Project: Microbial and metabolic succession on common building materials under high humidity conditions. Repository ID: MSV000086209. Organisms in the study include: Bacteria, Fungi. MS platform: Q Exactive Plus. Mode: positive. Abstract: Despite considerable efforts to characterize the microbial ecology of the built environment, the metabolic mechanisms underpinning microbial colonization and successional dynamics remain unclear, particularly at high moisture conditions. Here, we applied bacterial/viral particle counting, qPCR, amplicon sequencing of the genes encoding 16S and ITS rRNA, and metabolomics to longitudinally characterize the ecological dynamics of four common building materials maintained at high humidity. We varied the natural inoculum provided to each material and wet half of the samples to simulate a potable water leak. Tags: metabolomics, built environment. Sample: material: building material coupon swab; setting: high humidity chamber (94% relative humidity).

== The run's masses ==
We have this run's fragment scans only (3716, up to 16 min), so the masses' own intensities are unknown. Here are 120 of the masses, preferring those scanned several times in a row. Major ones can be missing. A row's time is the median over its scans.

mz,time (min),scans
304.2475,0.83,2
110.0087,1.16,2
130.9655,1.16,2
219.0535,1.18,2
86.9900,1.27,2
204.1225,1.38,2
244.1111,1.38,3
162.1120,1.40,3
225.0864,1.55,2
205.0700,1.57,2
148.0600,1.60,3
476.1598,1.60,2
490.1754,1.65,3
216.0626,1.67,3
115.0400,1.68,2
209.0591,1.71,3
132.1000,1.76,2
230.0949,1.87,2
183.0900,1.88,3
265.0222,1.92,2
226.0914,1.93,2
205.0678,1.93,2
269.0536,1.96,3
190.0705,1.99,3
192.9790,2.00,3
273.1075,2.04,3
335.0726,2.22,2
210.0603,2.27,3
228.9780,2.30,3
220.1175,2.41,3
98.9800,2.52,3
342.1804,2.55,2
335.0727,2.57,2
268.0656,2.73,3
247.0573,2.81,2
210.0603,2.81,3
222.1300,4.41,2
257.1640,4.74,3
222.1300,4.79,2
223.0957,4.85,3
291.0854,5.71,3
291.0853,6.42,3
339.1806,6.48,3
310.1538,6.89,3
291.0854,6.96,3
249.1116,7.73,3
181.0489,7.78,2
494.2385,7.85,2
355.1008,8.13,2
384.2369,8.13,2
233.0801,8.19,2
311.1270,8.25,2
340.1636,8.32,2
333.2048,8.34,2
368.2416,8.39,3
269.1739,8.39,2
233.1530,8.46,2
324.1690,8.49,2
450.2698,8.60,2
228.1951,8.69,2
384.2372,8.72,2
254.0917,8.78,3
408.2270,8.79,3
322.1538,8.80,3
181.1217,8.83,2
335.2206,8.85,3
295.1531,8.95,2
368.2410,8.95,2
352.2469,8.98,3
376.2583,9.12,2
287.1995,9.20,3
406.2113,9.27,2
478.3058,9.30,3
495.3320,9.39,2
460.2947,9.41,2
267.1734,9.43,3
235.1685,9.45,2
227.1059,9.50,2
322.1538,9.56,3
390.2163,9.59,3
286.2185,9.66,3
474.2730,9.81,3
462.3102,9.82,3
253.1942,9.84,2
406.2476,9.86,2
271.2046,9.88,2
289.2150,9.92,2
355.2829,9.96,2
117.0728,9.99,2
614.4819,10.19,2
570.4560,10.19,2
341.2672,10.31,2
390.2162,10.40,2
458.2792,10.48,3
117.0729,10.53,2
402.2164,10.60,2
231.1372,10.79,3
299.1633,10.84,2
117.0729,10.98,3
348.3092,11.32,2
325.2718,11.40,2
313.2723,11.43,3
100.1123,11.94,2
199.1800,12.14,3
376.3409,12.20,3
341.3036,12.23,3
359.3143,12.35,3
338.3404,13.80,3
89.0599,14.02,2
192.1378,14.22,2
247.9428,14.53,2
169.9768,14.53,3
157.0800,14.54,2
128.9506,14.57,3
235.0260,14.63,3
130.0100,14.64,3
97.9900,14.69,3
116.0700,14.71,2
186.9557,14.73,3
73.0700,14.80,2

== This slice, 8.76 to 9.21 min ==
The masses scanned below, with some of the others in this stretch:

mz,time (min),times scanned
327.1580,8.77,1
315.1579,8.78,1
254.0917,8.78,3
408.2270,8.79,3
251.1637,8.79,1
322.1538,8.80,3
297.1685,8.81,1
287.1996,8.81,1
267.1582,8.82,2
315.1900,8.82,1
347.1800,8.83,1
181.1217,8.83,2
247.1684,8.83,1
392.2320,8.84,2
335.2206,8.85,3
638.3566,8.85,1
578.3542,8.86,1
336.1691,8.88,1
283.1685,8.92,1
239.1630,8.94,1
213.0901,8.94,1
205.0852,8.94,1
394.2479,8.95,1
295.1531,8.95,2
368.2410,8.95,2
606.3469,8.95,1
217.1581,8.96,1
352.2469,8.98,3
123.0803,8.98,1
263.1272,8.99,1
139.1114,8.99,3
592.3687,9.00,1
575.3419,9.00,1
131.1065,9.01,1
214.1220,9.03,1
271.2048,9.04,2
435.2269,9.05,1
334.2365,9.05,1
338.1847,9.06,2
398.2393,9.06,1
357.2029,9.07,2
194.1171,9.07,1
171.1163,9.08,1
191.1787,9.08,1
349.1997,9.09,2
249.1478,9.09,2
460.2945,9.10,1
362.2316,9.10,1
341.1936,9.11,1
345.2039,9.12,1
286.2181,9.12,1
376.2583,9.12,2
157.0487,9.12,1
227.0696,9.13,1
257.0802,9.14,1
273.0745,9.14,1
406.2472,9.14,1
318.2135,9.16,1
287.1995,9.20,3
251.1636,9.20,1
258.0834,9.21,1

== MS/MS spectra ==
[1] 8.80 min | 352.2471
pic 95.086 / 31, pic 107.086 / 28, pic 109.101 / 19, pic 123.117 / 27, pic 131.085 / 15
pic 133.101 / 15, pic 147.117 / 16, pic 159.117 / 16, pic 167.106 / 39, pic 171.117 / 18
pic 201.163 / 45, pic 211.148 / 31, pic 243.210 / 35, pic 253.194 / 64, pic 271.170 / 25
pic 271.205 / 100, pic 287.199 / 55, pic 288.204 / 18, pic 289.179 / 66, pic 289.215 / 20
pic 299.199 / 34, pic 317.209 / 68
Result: C20H34NO4+; most likely C20H30O4 as [M+NH4]+. No structure assigned.
Peak assignments:
  95.086: C7H11+
  107.086: C8H11+
  109.101: C8H13+
  123.117: C9H15+
  131.085: C10H11+
  133.101: C10H13+
  147.117: C11H15+
  159.117: C12H15+
  167.106: C10H15O2+
  171.117: C13H15+
  201.163: C15H21+
  243.210: C18H27+
  253.194: C19H25+
  271.170: C18H23O2+
  271.205: C19H27O+
  287.199: C19H27O2+
  289.179: C18H25O3+
  289.215: C19H29O2+
  299.199: C20H27O2+

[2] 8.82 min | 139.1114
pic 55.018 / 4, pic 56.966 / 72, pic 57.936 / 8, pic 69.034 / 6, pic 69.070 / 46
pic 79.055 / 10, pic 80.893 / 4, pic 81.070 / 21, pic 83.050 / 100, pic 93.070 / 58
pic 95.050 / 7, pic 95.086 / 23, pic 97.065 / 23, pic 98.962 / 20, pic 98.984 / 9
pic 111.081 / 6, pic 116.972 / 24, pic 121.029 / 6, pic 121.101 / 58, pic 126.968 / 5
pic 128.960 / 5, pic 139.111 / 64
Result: The ion is C9H15O+.
Peak assignments:
  55.018: C3H3O+
  69.034: C4H5O+
  69.070: C5H9+
  79.055: C6H7+
  81.070: C6H9+
  83.050: C5H7O+
  93.070: C7H9+
  95.050: C6H7O+
  95.086: C7H11+
  97.065: C6H9O+
  111.081: C7H11O+
  121.101: C9H13+
  139.111: C9H15O+ (precursor)
Structure candidates for C9H14O [M+H]+, most likely first:
  2,4-Nonadienal, CCCCC=CC=CC=O, p=14%
  Isophorone, CC1=CC(=O)CC(C)(C)C1, p=10%
  CC(C)C1C=CC(=O)CC1, p=4%
  none of these, p=72%

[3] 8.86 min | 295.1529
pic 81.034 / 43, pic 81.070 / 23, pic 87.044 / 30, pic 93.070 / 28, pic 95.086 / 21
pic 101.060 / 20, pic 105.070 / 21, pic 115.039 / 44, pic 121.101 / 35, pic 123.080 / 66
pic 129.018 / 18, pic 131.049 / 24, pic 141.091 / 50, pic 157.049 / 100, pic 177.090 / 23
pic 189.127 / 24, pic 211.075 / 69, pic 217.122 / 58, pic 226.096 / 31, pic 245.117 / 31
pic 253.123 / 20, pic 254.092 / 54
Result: C16H23O5+; most likely C16H22O5 as [M+H]+. No structure assigned.
Peak assignments:
  81.034: C5H5O+
  81.070: C6H9+
  87.044: C4H7O2+
  93.070: C7H9+
  95.086: C7H11+
  101.060: C5H9O2+
  105.070: C8H9+
  115.039: C5H7O3+
  121.101: C9H13+
  123.080: C8H11O+
  129.018: C5H5O4+
  131.049: C9H7O+
  141.091: C8H13O2+
  157.049: C7H9O4+
  177.090: C11H13O2+
  189.127: C13H17O+
  211.075: C14H11O2+
  217.122: C14H17O2+
  245.117: C15H17O3+
Structure candidates for C16H22O5 [M+H]+, most likely first:
  Gregatin G1, CCCC1=C(C(=O)OC)C(=O)C(C)(C=CC=CC(C)O)O1, p=16%
  CCC=CC=CC1(C)OC(CC(C)OC)=C(C(=O)O)C1=O, p=15%
  none of these, p=69%

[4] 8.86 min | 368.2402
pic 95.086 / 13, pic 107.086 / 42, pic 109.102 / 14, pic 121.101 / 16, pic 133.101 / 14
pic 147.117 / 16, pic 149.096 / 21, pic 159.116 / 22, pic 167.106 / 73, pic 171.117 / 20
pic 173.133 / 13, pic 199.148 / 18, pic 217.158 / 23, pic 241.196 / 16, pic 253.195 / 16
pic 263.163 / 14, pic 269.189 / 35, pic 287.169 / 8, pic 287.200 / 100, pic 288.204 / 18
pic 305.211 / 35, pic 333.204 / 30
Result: Tentative composition C20H34NO5+. This ion alone may not settle the call.
Peak assignments:
  95.086: C7H11+
  107.086: C8H11+
  109.102: C8H13+
  121.101: C9H13+
  133.101: C10H13+
  147.117: C11H15+
  149.096: C10H13O+
  167.106: C10H15O2+
  171.117: C13H15+
  173.133: C13H17+
  199.148: C15H19+
  217.158: C15H21O+
  241.196: C18H25+
  253.195: C19H25+
  263.163: C16H23O3+
  269.189: C19H25O+
  287.200: C19H27O2+
  305.211: C19H29O3+
  333.204: C20H29O4+

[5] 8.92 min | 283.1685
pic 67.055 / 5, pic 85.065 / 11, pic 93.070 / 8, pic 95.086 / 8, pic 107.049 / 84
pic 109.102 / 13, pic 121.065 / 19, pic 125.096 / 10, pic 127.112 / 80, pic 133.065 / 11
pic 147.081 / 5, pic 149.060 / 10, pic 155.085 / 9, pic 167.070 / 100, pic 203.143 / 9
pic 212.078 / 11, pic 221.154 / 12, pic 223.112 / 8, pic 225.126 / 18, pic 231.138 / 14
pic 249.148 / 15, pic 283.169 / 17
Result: Tentative composition C19H23O2+.
Peak assignments:
  67.055: C5H7+
  85.065: C5H9O+
  93.070: C7H9+
  95.086: C7H11+
  107.049: C7H7O+
  109.102: C8H13+
  121.065: C8H9O+
  125.096: C8H13O+
  127.112: C8H15O+
  133.065: C9H9O+
  147.081: C10H11O+
  149.060: C9H9O2+
  155.085: C12H11+
  203.143: C14H19O+
  223.112: C16H15O+
  225.126: C16H17O+
  231.138: C15H19O2+
  283.169: C19H23O2+ (precursor)

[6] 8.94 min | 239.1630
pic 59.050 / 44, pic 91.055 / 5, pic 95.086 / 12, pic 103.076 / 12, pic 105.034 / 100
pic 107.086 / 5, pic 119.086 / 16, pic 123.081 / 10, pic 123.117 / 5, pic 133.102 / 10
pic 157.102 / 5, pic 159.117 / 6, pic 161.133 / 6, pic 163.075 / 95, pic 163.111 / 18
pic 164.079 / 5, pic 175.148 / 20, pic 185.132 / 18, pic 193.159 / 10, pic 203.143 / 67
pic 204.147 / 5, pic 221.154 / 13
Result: The ion is C14H23O3+.
Peak assignments:
  59.050: C3H7O+
  91.055: C7H7+
  95.086: C7H11+
  103.076: C5H11O2+
  105.034: C7H5O+
  107.086: C8H11+
  119.086: C9H11+
  123.081: C8H11O+
  123.117: C9H15+
  133.102: C10H13+
  157.102: C12H13+
  159.117: C12H15+
  161.133: C12H17+
  163.111: C11H15O+
  175.148: C13H19+
  185.132: C14H17+
  193.159: C13H21O+
  203.143: C14H19O+
  221.154: C14H21O2+

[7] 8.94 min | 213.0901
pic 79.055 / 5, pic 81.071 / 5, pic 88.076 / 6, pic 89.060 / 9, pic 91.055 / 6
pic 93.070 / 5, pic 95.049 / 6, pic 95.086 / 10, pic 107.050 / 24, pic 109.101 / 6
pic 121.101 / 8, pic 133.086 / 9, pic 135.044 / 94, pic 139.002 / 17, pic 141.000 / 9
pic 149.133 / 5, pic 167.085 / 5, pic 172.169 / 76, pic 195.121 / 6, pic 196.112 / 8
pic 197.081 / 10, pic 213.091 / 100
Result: C14H13O2+; most likely C14H12O2 as [M+H]+. No structure assigned.
Peak assignments:
  79.055: C6H7+
  81.071: C6H9+
  91.055: C7H7+
  93.070: C7H9+
  95.049: C6H7O+
  107.050: C7H7O+
  135.044: C8H7O2+
  167.085: C13H11+
  213.091: C14H13O2+ (precursor)

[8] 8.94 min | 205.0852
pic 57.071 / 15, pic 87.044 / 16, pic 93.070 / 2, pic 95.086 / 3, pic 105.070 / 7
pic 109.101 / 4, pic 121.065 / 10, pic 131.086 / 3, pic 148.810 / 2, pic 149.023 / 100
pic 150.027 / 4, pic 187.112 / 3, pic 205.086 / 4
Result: The ion is C12H13O3+.
Peak assignments:
  57.071: C4H9+
  87.044: C4H7O2+
  105.070: C8H9+
  121.065: C8H9O+
  149.023: C8H5O3+
  205.086: C12H13O3+ (precursor)

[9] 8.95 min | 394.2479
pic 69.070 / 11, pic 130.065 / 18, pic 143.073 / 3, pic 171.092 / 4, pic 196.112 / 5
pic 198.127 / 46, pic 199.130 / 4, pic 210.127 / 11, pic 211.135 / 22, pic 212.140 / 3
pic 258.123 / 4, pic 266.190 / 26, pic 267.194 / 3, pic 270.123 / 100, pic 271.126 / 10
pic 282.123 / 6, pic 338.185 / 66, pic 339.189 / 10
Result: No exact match. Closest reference: echinulin, C=CC(C)(C)c1[nH]c2c(CC=C(C)C)cc(CC=C(C)C)cc2c1CC1NC(=O)C(C)NC1=O ([M+H]+ 462.3115), shifted by -68.0626 (-C5H8). That gives C24H31N3O2 ([M+H]+). Suggests a prenyl unit removed. The link is tentative.
Peak assignments:
  130.065: C9H8N+
  171.092: C11H11N2+
  196.112: C14H14N+
  198.127: C14H16N+
  210.127: C15H16N+
  211.135: C15H17N+•
  258.123: C14H16N3O2+
  266.190: C19H24N+
  270.123: C15H16N3O2+
  282.123: C16H16N3O2+
  338.185: C20H24N3O2+

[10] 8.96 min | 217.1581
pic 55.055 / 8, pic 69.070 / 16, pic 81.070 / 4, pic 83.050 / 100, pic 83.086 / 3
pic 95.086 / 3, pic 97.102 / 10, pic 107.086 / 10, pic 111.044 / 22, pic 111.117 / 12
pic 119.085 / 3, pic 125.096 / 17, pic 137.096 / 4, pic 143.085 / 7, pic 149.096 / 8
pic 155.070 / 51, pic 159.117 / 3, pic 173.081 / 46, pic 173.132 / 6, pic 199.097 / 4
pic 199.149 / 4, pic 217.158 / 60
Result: The ion is C15H21O+.
Peak assignments:
  55.055: C4H7+
  69.070: C5H9+
  81.070: C6H9+
  83.050: C5H7O+
  97.102: C7H13+
  107.086: C8H11+
  111.117: C8H15+
  125.096: C8H13O+
  143.085: C11H11+
  149.096: C10H13O+
  173.132: C13H17+
  199.149: C15H19+
  217.158: C15H21O+ (precursor)

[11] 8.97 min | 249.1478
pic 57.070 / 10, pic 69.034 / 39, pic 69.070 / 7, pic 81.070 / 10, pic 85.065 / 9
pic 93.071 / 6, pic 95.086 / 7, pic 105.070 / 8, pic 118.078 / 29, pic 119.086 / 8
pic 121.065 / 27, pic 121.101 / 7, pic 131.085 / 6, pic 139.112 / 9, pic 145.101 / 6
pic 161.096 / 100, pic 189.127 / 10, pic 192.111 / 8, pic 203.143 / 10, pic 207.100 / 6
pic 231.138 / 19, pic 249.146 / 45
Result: The ion is C15H21O3+.
Peak assignments:
  57.070: C4H9+
  69.034: C4H5O+
  69.070: C5H9+
  81.070: C6H9+
  85.065: C5H9O+
  93.071: C7H9+
  95.086: C7H11+
  105.070: C8H9+
  118.078: C9H10+•
  119.086: C9H11+
  121.065: C8H9O+
  121.101: C9H13+
  131.085: C10H11+
  139.112: C9H15O+
  145.101: C11H13+
  161.096: C11H13O+
  189.127: C13H17O+
  203.143: C14H19O+
  207.100: C12H15O3+
  231.138: C15H19O2+
  249.146: C15H21O3+ (precursor)

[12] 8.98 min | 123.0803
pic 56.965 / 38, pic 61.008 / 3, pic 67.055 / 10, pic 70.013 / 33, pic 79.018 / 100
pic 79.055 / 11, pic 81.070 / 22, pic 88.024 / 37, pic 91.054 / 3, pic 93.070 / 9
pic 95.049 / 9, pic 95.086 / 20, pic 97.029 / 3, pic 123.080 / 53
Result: C8H11O+; most likely C8H10O as [M+H]+. No structure assigned.
Peak assignments:
  67.055: C5H7+
  79.018: C5H3O+
  79.055: C6H7+
  81.070: C6H9+
  93.070: C7H9+
  95.049: C6H7O+
  95.086: C7H11+
  123.080: C8H11O+ (precursor)

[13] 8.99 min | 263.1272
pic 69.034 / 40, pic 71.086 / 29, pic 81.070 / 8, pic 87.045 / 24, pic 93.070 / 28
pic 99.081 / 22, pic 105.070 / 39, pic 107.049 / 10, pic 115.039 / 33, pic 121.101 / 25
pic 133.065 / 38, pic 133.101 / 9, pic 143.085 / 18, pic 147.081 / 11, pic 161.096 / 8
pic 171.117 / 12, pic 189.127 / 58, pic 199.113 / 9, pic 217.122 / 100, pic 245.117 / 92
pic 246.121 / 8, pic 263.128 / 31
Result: C15H19O4+; most likely C15H18O4 as [M+H]+. No structure assigned.
Peak assignments:
  69.034: C4H5O+
  71.086: C5H11+
  81.070: C6H9+
  87.045: C4H7O2+
  93.070: C7H9+
  99.081: C6H11O+
  105.070: C8H9+
  107.049: C7H7O+
  115.039: C5H7O3+
  121.101: C9H13+
  133.065: C9H9O+
  133.101: C10H13+
  143.085: C11H11+
  147.081: C10H11O+
  161.096: C11H13O+
  171.117: C13H15+
  189.127: C13H17O+
  199.113: C14H15O+
  217.122: C14H17O2+
  245.117: C15H17O3+
  263.128: C15H19O4+ (precursor)

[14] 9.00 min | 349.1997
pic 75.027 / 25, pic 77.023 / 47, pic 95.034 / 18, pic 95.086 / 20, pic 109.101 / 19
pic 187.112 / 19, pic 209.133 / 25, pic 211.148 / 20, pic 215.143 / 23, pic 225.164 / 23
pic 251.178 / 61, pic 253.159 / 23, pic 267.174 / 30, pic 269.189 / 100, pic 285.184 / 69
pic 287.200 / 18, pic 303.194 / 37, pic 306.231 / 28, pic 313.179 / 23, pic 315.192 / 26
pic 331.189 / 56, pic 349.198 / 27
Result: The ion is C20H29O5+.
Peak assignments:
  77.023: C2H5O3+
  95.034: C2H7O4+
  95.086: C7H11+
  109.101: C8H13+
  187.112: C13H15O+
  211.148: C16H19+
  215.143: C15H19O+
  225.164: C17H21+
  251.178: C19H23+
  253.159: C18H21O+
  267.174: C19H23O+
  269.189: C19H25O+
  285.184: C19H25O2+
  287.200: C19H27O2+
  303.194: C19H27O3+
  313.179: C20H25O3+
  331.189: C20H27O4+
  349.198: C20H29O5+ (precursor)

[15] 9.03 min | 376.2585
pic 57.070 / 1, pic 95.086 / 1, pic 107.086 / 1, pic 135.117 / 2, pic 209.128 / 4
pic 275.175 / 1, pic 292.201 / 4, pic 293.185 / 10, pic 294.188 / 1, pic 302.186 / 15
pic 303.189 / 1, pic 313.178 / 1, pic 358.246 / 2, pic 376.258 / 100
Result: The ion is C21H34N3O3+. Class: Benzene and substituted derivatives.
Peak assignments:
  95.086: C7H11+
  107.086: C8H11+
  135.117: C10H15+
  209.128: C11H17N2O2+
  275.175: C16H23N2O2+
  292.201: C16H26N3O2+
  293.185: C16H25N2O3+
  302.186: C17H24N3O2+
  376.258: C21H34N3O3+ (precursor)

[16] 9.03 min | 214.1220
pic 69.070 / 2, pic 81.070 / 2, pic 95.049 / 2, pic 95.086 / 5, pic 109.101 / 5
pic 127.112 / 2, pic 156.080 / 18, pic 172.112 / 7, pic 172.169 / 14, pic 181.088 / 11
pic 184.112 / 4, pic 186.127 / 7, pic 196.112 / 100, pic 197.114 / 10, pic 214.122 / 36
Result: The ion is C14H16NO+.
Peak assignments:
  95.086: C7H11+
  109.101: C8H13+
  156.080: C11H10N+
  172.112: C12H14N+
  181.088: C13H11N+•
  184.112: C13H14N+
  186.127: C13H16N+
  196.112: C14H14N+
  214.122: C14H16NO+ (precursor)

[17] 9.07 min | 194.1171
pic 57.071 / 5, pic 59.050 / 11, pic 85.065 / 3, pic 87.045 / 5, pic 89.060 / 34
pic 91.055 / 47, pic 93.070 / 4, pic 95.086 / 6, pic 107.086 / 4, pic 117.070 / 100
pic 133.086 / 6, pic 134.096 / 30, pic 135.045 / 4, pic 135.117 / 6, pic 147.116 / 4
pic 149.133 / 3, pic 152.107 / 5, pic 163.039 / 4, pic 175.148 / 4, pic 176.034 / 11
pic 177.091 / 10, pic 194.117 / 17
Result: C11H16NO2+; most likely C11H15NO2 as [M+H]+. No structure assigned.
Peak assignments:
  57.071: C4H9+
  59.050: C3H7O+
  87.045: C4H7O2+
  91.055: C7H7+
  95.086: C7H11+
  117.070: C9H9+
  134.096: C9H12N+
  135.045: C8H7O2+
  135.117: C10H15+
  152.107: C9H14NO+
  177.091: C11H13O2+
  194.117: C11H16NO2+ (precursor)
Structure candidates for C11H15NO2 [M+H]+, most likely first:
  (2-amino-3-phenylpropyl) acetate, CC(=O)OCC(N)Cc1ccccc1 (in silico), p=14%
  none of these, p=86%

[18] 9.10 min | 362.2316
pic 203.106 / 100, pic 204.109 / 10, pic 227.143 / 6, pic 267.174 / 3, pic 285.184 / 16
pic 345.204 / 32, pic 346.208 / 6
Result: C21H32NO4+; most likely C21H28O4 as [M+NH4]+. No structure assigned. Class: Prenol lipids.
Peak assignments:
  203.106: C13H15O2+
  227.143: C16H19O+
  285.184: C19H25O2+
  345.204: C21H29O4+
Structure candidates for C21H28O4 [M+NH4]+, most likely first:
  COC(=O)C1(C)CCCC2(C)c3cc(OC)c(C(C)=O)cc3CCC12, p=19%
  Methyl 15-hydroxy-7-oxodehydroabietate, COC(=O)C1(C)CCCC2(C)c3ccc(C(C)(C)O)cc3C(=O)CC12, p=13%
  COC(=O)C1(C)CCCC2(C)c3cc(O)c(C(C)C)cc3C(=O)CC12, p=5%
  none of these, p=63%

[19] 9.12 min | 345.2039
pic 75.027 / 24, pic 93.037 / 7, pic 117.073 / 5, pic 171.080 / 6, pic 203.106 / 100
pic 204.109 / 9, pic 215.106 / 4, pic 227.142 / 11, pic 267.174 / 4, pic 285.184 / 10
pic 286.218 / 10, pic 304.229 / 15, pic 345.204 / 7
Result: Appears at about the same time as scan 18, and the two masses fit one molecule, C21H28O4, as [M+NH4]+ there and [M+H]+ here. The ion is then C21H29O4+.
Peak assignments:
  171.080: C12H11O+
  203.106: C13H15O2+
  227.142: C16H19O+
  285.184: C19H25O2+
  345.204: C21H29O4+ (precursor)
Structure candidates for C21H28O4 [M+H]+, most likely first:
  Methyl 15-hydroxy-7-oxodehydroabietate, COC(=O)C1(C)CCCC2(C)c3ccc(C(C)(C)O)cc3C(=O)CC12, p=44%
  COC(=O)C1(C)CCCC2(C)c3cc(OC)c(C(C)=O)cc3CCC12, p=10%
  COC(=O)C1(C)CCCC2(C)c3cc(O)c(C(C)C)cc3C(=O)CC12, p=5%
  none of these, p=41%

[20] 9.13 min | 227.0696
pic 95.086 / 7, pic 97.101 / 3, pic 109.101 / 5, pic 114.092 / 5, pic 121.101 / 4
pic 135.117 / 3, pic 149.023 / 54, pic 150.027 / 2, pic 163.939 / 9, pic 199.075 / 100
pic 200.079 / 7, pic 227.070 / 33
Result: Tentative composition C14H11O3+.
Peak assignments:
  149.023: C8H5O3+
  199.075: C13H11O2+
  227.070: C14H11O3+ (precursor)

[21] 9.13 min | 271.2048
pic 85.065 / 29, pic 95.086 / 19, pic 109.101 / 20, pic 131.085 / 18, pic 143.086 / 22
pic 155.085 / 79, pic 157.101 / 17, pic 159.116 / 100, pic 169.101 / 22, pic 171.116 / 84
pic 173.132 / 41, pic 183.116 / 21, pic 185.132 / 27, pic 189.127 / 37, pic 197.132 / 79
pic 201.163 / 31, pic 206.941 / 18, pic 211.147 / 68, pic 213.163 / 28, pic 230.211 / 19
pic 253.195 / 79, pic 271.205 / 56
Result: The ion is C19H27O+.
Peak assignments:
  85.065: C5H9O+
  95.086: C7H11+
  109.101: C8H13+
  131.085: C10H11+
  143.086: C11H11+
  155.085: C12H11+
  157.101: C12H13+
  159.116: C12H15+
  169.101: C13H13+
  171.116: C13H15+
  173.132: C13H17+
  183.116: C14H15+
  185.132: C14H17+
  189.127: C13H17O+
  197.132: C15H17+
  201.163: C15H21+
  211.147: C16H19+
  213.163: C16H21+
  253.195: C19H25+
  271.205: C19H27O+ (precursor)

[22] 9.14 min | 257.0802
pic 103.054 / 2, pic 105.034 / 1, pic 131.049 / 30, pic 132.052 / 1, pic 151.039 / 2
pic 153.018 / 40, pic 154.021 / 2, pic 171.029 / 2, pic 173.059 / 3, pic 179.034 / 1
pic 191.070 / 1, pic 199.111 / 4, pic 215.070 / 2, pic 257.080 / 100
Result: C15H12O4, seen as [M+H]+. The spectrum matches Pinocembrin, O=C1CC(c2ccccc2)Oc2cc(O)cc(O)c21 (MSI level 2). Regioisomers cannot be ruled out by MS2. Compound class: Phenylpropanoids and polyketides / Flavonoids.
Peak assignments:
  103.054: C8H7+
  131.049: C9H7O+
  151.039: C8H7O3+
  153.018: C7H5O4+
  173.059: C11H9O2+
  179.034: C9H7O4+ (piece *C1CC(=O)c2c(O)cc(O)cc2O1)
  191.070: C11H11O3+
  215.070: C13H11O3+
  257.080: C15H13O4+ (precursor)

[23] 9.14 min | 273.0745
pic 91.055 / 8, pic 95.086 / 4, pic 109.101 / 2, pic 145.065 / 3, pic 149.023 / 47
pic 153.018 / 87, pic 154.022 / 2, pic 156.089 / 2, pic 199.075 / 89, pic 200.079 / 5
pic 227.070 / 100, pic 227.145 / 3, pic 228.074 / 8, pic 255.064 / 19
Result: The ion is C15H13O5+. Class: Flavonoids.
Peak assignments:
  91.055: C7H7+
  149.023: C8H5O3+
  153.018: C7H5O4+
  199.075: C13H11O2+
  227.070: C14H11O3+
  255.064: C15H11O4+

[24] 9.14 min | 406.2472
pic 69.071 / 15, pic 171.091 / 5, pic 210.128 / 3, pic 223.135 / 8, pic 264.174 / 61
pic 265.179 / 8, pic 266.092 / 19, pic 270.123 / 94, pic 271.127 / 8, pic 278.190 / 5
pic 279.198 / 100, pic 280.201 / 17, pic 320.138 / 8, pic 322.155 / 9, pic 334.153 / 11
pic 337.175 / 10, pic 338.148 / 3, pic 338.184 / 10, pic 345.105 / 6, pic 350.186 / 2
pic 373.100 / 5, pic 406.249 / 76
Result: The ion is C25H32N3O2+. Class: Carboxylic acids and derivatives. May be an in-source fragment.
Peak assignments:
  69.071: C5H9+
  171.091: C11H11N2+
  264.174: C19H22N+
  266.092: C15H12N3O2+
  270.123: C15H16N3O2+
  278.190: C20H24N+
  279.198: C20H25N+•
  320.138: C19H18N3O2+
  322.155: C19H20N3O2+
  334.153: C20H20N3O2+
  406.249: C25H32N3O2+ (precursor)

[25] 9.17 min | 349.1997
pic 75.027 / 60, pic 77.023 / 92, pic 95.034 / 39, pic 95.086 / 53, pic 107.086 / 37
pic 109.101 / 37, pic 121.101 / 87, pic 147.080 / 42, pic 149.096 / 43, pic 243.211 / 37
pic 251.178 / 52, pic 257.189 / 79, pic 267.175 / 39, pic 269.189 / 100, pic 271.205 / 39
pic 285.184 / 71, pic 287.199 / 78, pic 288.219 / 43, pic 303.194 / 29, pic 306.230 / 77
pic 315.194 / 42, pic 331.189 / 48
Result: C20H29O5+; most likely C20H28O5 as [M+H]+. No structure assigned.
Peak assignments:
  77.023: C2H5O3+
  95.034: C2H7O4+
  95.086: C7H11+
  107.086: C8H11+
  109.101: C8H13+
  121.101: C9H13+
  147.080: C10H11O+
  149.096: C10H13O+
  243.211: C18H27+
  257.189: C18H25O+
  267.175: C19H23O+
  269.189: C19H25O+
  271.205: C19H27O+
  285.184: C19H25O2+
  303.194: C19H27O3+
  331.189: C20H27O4+

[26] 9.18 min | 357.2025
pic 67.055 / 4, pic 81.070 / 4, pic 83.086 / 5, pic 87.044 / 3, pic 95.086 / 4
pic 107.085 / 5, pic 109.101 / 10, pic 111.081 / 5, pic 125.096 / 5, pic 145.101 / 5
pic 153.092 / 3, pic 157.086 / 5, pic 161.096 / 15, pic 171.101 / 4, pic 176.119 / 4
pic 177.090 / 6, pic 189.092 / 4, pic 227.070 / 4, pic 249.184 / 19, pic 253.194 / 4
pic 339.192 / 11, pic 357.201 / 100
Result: C20H30NaO4+; most likely C20H30O4 as [M+Na]+. No structure assigned.
Peak assignments:
  67.055: C5H7+
  81.070: C6H9+
  83.086: C6H11+
  87.044: C4H7O2+
  95.086: C7H11+
  107.085: C8H11+
  109.101: C8H13+
  111.081: C7H11O+
  125.096: C8H13O+
  145.101: C11H13+
  153.092: C9H13O2+
  157.086: C8H13O3+
  161.096: C11H13O+
  171.101: C9H15O3+
  176.119: C12H16O+•
  177.090: C11H13O2+
  189.092: C12H13O2+
  249.184: C16H25O2+
  253.194: C19H25+
  339.192: C20H28NaO3+
  357.201: C20H30NaO4+ (precursor)

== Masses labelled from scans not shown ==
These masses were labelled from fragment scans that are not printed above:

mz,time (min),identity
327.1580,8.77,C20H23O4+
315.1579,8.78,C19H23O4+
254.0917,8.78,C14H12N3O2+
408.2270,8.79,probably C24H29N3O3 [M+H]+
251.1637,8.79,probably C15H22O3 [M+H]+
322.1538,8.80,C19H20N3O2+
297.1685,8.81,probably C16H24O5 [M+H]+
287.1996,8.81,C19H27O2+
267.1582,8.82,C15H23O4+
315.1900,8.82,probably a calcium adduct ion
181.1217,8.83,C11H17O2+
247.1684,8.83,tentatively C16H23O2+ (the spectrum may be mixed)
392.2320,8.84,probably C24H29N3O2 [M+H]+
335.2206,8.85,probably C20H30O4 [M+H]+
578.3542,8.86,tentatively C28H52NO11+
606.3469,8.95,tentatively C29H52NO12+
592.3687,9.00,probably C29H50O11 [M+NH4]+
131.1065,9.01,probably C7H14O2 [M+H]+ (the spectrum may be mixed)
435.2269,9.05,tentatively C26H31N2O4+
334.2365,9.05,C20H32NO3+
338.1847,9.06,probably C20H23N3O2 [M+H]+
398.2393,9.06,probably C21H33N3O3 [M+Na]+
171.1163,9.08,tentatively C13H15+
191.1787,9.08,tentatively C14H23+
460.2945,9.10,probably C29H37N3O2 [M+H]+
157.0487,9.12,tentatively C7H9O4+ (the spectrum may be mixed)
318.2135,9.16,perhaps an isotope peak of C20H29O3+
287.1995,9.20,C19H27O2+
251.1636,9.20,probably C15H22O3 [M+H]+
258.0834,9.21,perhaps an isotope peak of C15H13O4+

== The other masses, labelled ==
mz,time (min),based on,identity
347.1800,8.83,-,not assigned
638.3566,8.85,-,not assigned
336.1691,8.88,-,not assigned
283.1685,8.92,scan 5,tentatively C19H23O2+
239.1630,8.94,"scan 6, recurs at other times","C14H23O3+ (perhaps background, or a peak's tail)"
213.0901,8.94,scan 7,probably C14H12O2 [M+H]+
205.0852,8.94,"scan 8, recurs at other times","C12H13O3+ (perhaps background, or a peak's tail)"
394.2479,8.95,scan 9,probably C24H31N3O2 [M+H]+
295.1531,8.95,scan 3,probably C16H22O5 [M+H]+
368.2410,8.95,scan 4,tentatively C20H34NO5+
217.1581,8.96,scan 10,C15H21O+
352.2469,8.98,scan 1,probably C20H30O4 [M+NH4]+
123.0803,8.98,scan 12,probably C8H10O [M+H]+
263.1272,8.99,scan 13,probably C15H18O4 [M+H]+
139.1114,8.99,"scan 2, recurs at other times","C9H15O+ (perhaps background, or a peak's tail)"
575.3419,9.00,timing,probably [M+H]+ of the molecule that gives 592.3687 (C29H50O11)
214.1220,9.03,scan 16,C14H16NO+
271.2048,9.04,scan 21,C19H27O+
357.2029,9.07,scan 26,probably C20H30O4 [M+Na]+
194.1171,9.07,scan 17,probably C11H15NO2 [M+H]+
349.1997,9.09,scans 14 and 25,probably C20H28O5 [M+H]+
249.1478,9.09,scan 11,C15H21O3+
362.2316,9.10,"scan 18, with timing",probably [M+NH4]+ of the molecule that gives 345.2039 (C21H28O4)
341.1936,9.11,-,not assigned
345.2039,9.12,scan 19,probably C21H28O4 [M+H]+
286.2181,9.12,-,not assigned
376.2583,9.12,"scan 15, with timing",probably [M+H]+ of the molecule that gives 398.2393 (C21H33N3O3)
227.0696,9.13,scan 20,tentatively C14H11O3+
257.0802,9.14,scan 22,"putatively Pinocembrin, C15H12O4 [M+H]+"
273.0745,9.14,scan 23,C15H13O5+
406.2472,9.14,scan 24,C25H32N3O2+

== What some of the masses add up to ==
- At 9.00 min, 2 masses probably come from one molecule, C29H50O11: 592.3687 [M+NH4]+ and 575.3419 [M+H]+.
- At 9.06 min, 2 masses probably come from one molecule, C21H33N3O3: 398.2393 [M+Na]+ and 376.2583 [M+H]+.
- At 9.12 min, 2 masses probably come from one molecule, C21H28O4: 345.2039 [M+H]+ and 362.2316 [M+NH4]+.